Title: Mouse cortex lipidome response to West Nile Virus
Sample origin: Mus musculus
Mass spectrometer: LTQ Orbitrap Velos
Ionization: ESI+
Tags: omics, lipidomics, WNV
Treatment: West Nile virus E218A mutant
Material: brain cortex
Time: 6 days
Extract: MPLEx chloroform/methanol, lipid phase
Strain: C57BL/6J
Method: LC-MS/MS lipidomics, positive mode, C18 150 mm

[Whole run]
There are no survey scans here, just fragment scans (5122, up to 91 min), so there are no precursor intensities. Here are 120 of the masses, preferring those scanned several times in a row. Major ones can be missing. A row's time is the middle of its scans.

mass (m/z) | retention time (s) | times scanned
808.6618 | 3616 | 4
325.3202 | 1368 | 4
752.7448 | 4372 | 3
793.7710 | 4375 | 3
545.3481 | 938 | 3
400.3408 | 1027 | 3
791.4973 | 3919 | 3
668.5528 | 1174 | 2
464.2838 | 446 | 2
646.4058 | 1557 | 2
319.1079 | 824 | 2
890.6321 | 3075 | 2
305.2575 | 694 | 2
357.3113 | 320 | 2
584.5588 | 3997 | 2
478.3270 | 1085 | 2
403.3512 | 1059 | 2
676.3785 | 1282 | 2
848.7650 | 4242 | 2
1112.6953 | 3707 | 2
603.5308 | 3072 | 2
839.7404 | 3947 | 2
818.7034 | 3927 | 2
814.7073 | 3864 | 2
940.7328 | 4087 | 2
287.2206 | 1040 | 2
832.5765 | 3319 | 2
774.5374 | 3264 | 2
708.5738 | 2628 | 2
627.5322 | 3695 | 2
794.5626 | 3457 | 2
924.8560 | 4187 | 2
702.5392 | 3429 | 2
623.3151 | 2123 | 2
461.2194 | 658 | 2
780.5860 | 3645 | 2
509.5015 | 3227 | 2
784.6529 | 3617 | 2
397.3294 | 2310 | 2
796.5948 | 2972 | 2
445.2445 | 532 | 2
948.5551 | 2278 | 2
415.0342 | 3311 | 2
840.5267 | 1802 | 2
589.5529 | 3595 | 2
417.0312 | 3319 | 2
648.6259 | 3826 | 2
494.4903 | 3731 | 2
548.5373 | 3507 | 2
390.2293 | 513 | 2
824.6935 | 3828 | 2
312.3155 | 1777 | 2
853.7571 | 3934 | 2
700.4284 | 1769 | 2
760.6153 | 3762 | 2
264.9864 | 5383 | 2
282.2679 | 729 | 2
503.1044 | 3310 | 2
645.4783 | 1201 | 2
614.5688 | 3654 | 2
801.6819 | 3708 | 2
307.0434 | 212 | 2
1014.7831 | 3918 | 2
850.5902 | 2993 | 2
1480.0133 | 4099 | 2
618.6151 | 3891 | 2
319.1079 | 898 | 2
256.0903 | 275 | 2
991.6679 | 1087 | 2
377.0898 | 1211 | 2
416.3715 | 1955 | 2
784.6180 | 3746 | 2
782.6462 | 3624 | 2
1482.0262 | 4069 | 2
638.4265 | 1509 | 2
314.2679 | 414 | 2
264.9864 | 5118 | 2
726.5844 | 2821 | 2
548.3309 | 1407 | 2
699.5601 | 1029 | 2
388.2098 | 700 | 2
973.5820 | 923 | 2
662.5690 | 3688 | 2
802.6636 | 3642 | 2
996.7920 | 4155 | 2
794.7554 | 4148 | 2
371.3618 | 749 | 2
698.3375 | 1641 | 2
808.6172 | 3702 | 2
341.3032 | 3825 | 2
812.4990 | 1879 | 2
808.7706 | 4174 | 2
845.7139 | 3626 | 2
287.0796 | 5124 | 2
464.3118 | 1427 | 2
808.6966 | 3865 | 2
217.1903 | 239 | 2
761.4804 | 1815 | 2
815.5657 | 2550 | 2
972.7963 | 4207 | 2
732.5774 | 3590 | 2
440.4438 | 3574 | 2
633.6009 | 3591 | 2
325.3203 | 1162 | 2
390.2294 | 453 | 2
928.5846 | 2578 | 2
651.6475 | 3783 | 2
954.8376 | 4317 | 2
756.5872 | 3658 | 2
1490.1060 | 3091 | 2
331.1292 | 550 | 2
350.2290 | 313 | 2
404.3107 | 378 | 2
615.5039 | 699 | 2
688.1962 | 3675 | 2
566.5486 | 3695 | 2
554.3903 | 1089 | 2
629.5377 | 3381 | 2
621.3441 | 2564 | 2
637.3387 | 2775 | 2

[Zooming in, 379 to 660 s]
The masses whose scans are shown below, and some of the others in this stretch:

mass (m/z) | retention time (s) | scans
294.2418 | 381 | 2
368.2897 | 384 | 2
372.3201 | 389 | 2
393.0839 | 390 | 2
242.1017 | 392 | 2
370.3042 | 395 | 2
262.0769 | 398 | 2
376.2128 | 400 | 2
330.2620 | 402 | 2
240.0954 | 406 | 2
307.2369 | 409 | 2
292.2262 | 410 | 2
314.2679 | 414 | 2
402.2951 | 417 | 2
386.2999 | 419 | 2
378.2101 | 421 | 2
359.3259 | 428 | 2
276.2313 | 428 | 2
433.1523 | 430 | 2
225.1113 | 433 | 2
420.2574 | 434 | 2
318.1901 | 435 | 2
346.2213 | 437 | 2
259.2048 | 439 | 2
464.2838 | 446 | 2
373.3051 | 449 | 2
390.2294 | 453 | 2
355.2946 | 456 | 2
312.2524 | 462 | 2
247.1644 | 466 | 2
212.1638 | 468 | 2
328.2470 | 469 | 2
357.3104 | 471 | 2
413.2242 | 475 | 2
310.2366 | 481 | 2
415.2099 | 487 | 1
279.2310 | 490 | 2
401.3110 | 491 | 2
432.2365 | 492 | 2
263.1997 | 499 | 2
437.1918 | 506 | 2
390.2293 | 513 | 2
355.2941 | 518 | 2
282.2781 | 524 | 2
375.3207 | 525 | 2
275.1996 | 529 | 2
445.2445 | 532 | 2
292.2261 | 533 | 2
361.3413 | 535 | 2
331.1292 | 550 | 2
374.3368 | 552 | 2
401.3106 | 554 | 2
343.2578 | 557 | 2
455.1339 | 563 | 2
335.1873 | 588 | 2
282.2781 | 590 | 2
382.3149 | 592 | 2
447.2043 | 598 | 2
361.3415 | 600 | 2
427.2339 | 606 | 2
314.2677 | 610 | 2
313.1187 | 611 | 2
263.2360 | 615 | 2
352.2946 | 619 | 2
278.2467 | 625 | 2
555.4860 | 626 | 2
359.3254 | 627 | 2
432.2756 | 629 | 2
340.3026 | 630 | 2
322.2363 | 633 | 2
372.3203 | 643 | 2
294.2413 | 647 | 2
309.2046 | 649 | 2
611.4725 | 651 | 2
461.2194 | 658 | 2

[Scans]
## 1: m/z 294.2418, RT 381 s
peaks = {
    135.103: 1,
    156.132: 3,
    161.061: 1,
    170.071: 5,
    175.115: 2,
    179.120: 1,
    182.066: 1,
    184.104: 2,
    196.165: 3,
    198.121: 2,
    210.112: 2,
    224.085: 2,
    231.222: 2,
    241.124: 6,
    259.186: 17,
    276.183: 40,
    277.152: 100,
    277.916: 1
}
Composition C18H32NO2+; not identified further. This scan alone may not settle the call. Some main peaks are unassigned, so the spectrum may be mixed.

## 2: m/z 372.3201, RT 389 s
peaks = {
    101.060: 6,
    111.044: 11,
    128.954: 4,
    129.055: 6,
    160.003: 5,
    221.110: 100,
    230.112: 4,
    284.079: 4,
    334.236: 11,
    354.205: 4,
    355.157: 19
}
By mass alone: 129.055 C6H9O3+, 111.044 C6H7O2+, 101.060 C5H9O2+.

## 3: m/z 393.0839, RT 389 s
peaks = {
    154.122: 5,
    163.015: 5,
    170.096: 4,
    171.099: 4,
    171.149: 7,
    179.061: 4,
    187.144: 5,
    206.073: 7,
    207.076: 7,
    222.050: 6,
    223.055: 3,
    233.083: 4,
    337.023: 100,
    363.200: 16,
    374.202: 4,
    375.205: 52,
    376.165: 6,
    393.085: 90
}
Precursor loses C4H8 to 337.023. By mass alone: 171.149 C9H19N2O+, 154.122 C9H16NO+.

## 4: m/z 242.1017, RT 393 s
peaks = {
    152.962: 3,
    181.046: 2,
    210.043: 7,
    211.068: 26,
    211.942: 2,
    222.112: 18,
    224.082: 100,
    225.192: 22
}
Ion formula probably C11H16NO5+. This scan alone may not settle the call. Some main peaks are unassigned, so the spectrum may be mixed.

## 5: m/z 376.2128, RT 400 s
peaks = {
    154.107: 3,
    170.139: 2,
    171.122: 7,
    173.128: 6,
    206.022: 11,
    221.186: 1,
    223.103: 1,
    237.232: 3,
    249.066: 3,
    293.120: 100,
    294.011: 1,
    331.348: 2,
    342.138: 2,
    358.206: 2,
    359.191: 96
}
Ion formula probably C21H31ClN3O+. This scan alone may not settle the call.

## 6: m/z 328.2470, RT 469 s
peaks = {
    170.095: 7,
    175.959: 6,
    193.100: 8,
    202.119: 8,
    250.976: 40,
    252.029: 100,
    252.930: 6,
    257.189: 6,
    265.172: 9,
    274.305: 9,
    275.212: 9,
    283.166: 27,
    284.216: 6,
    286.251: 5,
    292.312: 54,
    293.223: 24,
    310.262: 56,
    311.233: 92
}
Ion formula probably C18H34NO4+. Another ion of the same compound would help confirm this. Some main peaks are unassigned, so the spectrum may be mixed.

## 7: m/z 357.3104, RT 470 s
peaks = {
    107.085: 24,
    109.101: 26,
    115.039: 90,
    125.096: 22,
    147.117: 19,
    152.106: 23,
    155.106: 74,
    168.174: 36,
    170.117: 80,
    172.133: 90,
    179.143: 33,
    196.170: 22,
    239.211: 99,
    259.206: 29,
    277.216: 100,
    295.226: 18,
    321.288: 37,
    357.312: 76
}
Candidate ion formulas, none certain: C20H41N2O3+, score 0.83. The first would be C20H40N2O3 as [M+H]+. If C20H41N2O3+: fragments: 321.288 C20H37N2O+, 239.211 C14H27N2O+, 196.170 C12H22NO+, 179.143 C12H19O+, 172.133 C9H18NO2+, 170.117 C9H16NO2+, 168.174 C11H22N+, 155.106 C9H15O2+, 152.106 C9H14NO+, 147.117 C11H15+, 125.096 C8H13O+, 115.039 C5H7O3+, 109.101 C8H13+, 107.085 C8H11+.

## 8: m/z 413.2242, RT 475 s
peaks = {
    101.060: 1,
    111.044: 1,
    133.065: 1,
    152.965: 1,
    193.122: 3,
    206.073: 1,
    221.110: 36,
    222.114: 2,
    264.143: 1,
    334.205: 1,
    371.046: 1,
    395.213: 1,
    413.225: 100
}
Candidate ion formulas, none certain: C24H33N2O2S+, score 0.55. The first would be C24H32N2O2S as [M+H]+. If C24H33N2O2S+: peaks explained: 221.110 C12H17N2S+, 193.122 C12H17O2+.

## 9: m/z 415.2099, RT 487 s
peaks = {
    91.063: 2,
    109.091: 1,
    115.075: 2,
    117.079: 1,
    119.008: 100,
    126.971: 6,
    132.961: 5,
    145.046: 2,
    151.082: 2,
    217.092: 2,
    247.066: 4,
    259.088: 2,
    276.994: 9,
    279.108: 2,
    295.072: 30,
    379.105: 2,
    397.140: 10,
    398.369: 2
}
Ion formula probably C24H31O6+. Another ion of the same compound would help confirm this. Some main peaks are unassigned, so the spectrum may be mixed.

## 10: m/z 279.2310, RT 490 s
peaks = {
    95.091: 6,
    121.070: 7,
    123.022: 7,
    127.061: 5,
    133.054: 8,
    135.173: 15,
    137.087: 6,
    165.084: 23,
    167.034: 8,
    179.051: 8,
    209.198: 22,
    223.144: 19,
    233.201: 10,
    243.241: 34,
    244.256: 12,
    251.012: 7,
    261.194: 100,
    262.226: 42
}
Composition C18H31O2+; not identified further. This scan alone may not settle the call. Some main peaks are unassigned, so the spectrum may be mixed.

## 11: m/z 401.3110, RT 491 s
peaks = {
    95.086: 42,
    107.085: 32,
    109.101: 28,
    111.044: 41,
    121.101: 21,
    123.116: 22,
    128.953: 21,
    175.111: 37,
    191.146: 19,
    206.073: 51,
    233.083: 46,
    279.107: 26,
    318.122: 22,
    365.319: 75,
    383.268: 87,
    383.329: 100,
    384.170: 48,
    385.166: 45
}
By mass alone: 121.101 C9H13+, 111.044 C6H7O2+, 109.101 C8H13+, 107.085 C8H11+, 95.086 C7H11+.

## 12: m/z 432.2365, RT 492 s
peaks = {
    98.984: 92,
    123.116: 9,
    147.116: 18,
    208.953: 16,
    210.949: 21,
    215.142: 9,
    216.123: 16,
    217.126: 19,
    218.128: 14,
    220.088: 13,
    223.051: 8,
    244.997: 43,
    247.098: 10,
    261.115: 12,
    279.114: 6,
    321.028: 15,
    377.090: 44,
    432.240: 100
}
By mass alone: 147.116 C11H15+, 123.116 C9H15+.

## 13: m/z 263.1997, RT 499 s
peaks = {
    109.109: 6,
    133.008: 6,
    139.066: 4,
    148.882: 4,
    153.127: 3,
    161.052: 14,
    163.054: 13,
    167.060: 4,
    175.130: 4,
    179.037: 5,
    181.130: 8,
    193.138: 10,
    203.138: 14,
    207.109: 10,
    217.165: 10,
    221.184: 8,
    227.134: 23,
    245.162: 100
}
Composition C17H27O2+; not identified further. This scan alone may not settle the call. Some main peaks are unassigned, so the spectrum may be mixed.

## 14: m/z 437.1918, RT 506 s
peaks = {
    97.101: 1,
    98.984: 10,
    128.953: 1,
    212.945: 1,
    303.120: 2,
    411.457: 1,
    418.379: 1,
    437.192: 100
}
Ion formula probably C24H30NaO6+. Another ion of the same compound would help confirm this.
Assigned peaks: 97.101: C7H13+; 303.120: C15H20NaO5+; 437.192: precursor

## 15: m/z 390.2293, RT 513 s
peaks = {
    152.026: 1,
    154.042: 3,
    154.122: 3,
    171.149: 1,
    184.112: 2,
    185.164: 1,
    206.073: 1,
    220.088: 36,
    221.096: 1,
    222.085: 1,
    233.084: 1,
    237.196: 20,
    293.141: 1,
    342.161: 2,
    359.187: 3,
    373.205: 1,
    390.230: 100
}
By mass alone: 154.122 C9H16NO+. Candidate ion formulas, none certain: C22H33ClN3O+, score 0.41.

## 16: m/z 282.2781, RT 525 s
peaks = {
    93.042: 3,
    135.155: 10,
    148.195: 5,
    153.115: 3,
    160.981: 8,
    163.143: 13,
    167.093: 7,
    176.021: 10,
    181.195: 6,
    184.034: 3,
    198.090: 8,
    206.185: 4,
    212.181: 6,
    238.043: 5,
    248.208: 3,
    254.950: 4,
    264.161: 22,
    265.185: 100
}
Ion formula probably C18H36NO+. Some main peaks are unassigned, so the spectrum may be mixed.

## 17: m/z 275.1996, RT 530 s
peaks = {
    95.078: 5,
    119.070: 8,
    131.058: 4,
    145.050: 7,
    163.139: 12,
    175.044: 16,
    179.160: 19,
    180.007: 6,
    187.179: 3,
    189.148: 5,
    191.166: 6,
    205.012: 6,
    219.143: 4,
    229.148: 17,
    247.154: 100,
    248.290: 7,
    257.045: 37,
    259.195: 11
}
Composition C18H27O2+; not identified further. This scan alone may not settle the call. Some main peaks are unassigned, so the spectrum may be mixed.

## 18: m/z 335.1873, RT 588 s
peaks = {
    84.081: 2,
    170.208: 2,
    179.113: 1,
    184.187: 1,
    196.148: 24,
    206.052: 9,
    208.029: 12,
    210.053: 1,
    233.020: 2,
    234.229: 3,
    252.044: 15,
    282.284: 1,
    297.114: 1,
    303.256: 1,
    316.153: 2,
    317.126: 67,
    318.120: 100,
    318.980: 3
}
Composition C19H28ClN2O+; not identified further. This scan alone may not settle the call. Some main peaks are unassigned, so the spectrum may be mixed.

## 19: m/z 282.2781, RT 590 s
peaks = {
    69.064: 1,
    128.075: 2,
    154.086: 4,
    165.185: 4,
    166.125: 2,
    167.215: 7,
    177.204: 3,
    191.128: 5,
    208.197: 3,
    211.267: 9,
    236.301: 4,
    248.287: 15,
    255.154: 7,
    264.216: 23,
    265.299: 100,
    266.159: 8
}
Ion formula probably C18H36NO+. Some main peaks are unassigned, so the spectrum may be mixed.

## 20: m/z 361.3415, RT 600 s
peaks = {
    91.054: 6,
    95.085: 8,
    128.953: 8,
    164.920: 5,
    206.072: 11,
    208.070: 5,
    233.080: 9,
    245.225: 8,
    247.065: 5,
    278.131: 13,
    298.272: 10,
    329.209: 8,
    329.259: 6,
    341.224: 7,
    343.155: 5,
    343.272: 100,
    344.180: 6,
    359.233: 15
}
By mass alone: 95.085 C7H11+, 91.054 C7H7+.

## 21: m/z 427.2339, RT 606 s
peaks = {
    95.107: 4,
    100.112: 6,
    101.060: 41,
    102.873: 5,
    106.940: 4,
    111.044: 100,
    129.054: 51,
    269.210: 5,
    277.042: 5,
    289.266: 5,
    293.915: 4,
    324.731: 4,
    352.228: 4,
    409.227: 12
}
Candidate ion formulas, none certain: C19H41O6P2+, score 0.57. The first would be C19H40O6P2 as [M+H]+. If C19H41O6P2+: assigned ions: 409.227 C19H39O5P2+, 269.210 C16H29O3+, 129.054 C6H9O3+, 111.044 C6H7O2+, 101.060 C5H9O2+.

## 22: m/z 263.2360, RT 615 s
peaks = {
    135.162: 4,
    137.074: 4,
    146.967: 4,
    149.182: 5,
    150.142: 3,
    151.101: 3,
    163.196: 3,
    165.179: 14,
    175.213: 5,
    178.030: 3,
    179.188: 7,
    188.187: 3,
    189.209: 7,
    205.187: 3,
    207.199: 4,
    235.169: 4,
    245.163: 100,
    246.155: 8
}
Composition C18H31O+; not identified further. This scan alone may not settle the call. Some main peaks are unassigned, so the spectrum may be mixed.

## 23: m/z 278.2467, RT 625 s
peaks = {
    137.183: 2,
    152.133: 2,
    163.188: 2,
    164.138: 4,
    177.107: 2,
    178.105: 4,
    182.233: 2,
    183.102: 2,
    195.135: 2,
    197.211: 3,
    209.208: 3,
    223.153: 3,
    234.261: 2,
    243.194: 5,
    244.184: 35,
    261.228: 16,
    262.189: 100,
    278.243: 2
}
Composition C18H32NO+; not identified further. This scan alone may not settle the call. Some main peaks are unassigned, so the spectrum may be mixed.

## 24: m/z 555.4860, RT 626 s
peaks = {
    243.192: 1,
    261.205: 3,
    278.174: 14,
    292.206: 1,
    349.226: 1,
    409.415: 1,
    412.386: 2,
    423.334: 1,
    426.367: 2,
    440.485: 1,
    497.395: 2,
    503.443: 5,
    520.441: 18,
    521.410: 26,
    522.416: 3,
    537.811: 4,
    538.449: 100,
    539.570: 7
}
Ion formula probably C36H63N2O2+. This scan alone may not settle the call.

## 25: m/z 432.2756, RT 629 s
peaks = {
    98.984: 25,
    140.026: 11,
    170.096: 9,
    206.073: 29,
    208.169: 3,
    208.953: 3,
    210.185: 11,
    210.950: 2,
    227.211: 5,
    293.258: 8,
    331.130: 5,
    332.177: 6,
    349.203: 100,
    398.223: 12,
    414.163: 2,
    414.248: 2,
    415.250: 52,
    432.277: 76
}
Precursor loses NH3 to 415.250. By mass alone: 170.096 C12H12N+. Candidate ion formulas, none certain: C25H39ClN3O+, score 0.41.

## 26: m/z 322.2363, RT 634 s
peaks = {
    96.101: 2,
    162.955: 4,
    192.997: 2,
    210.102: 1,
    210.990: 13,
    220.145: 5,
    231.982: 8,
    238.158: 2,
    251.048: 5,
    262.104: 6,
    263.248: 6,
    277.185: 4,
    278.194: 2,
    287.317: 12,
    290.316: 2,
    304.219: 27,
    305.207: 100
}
Ion formula probably C19H32NO3+.

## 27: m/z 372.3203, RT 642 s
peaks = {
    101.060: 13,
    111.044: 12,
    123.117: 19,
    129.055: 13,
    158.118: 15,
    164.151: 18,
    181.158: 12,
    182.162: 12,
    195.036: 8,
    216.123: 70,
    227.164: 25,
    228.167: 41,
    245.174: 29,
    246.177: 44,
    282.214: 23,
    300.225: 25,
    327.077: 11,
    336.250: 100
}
By mass alone: 158.118 C8H16NO2+, 129.055 C6H9O3+, 123.117 C9H15+, 111.044 C6H7O2+, 101.060 C5H9O2+.

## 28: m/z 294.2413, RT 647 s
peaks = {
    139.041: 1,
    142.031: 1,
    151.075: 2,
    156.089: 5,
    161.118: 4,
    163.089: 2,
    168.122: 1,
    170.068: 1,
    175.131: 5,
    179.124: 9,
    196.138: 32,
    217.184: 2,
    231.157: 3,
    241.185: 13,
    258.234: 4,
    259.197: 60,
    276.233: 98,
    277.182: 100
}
Composition C18H32NO2+; not identified further. This scan alone may not settle the call. Some main peaks are unassigned, so the spectrum may be mixed.

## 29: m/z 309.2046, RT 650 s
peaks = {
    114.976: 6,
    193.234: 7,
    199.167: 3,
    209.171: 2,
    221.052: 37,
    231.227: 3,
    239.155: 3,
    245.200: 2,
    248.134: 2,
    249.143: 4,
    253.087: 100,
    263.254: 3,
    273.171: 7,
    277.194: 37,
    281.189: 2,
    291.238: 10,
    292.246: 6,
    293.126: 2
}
Composition C18H29O4+; not identified further. This scan alone may not settle the call. Some main peaks are unassigned, so the spectrum may be mixed.

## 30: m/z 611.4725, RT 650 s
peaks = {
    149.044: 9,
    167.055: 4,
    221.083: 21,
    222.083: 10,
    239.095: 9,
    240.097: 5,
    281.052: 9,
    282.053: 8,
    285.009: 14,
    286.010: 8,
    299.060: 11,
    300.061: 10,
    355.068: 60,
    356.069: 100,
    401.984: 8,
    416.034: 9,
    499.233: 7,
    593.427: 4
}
Likely siloxane background ion.

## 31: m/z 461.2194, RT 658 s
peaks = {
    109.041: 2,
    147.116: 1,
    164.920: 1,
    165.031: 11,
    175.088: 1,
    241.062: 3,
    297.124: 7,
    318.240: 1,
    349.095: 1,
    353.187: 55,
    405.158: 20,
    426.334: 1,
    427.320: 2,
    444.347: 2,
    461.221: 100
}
Precursor loses C4H8 to 405.158. Candidate ion formulas, none certain: C22H39O6P2+, score 0.33.

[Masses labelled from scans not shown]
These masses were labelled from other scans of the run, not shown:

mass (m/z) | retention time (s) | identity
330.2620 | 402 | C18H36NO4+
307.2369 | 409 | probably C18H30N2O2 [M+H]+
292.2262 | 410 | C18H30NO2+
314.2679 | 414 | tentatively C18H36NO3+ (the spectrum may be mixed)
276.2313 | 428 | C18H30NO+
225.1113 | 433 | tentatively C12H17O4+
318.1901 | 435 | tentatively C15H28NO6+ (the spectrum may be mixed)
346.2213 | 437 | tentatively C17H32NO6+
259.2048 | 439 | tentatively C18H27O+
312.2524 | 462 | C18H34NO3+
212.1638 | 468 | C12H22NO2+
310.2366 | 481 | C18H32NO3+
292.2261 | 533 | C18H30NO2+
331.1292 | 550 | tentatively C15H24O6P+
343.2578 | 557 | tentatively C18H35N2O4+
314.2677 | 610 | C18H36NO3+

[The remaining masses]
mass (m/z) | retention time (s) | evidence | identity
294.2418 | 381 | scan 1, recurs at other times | probably C18H32NO2+ (the spectrum may be mixed) (perhaps background, or a peak's tail)
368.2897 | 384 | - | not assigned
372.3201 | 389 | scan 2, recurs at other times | not assigned (perhaps background, or a peak's tail)
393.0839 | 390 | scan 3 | not assigned
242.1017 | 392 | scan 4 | tentatively C11H16NO5+ (the spectrum may be mixed)
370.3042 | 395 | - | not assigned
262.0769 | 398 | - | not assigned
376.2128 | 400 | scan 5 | tentatively C21H31ClN3O+
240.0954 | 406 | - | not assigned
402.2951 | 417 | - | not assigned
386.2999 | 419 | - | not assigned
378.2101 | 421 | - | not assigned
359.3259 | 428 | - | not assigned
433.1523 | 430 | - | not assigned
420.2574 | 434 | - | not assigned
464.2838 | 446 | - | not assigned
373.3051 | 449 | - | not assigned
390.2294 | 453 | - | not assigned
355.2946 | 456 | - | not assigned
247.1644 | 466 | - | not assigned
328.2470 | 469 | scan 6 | tentatively C18H34NO4+ (the spectrum may be mixed)
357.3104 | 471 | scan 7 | not assigned
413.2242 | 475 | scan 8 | not assigned
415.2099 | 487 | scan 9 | tentatively C24H31O6+ (the spectrum may be mixed)
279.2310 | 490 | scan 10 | probably C18H31O2+ (the spectrum may be mixed)
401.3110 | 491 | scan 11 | not assigned
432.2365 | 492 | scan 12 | not assigned
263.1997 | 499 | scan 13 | probably C17H27O2+ (the spectrum may be mixed)
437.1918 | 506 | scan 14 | tentatively C24H30NaO6+
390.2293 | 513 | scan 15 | not assigned
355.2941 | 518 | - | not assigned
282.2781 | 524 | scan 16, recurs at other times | tentatively C18H36NO+ (the spectrum may be mixed) (perhaps background, or a peak's tail)
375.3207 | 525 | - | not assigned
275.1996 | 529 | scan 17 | probably C18H27O2+ (the spectrum may be mixed)
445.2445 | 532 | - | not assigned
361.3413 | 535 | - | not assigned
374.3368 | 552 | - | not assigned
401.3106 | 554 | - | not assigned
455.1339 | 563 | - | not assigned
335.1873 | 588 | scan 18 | probably C19H28ClN2O+ (the spectrum may be mixed)
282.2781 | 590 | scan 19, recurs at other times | tentatively C18H36NO+ (the spectrum may be mixed) (perhaps background, or a peak's tail)
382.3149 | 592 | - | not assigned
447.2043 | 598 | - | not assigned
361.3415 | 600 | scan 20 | not assigned
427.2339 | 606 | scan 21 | not assigned
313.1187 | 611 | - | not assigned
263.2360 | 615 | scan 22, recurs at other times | probably C18H31O+ (the spectrum may be mixed) (perhaps background, or a peak's tail)
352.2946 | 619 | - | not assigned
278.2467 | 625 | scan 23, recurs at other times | probably C18H32NO+ (the spectrum may be mixed) (perhaps background, or a peak's tail)
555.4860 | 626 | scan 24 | tentatively C36H63N2O2+
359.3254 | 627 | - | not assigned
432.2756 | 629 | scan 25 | not assigned
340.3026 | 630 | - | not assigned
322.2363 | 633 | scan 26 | tentatively C19H32NO3+
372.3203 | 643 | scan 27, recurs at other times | not assigned (perhaps background, or a peak's tail)
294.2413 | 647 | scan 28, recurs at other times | probably C18H32NO2+ (the spectrum may be mixed) (perhaps background, or a peak's tail)
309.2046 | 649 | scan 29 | probably C18H29O4+ (the spectrum may be mixed)
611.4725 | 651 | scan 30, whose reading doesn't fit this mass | not assigned
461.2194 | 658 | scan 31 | not assigned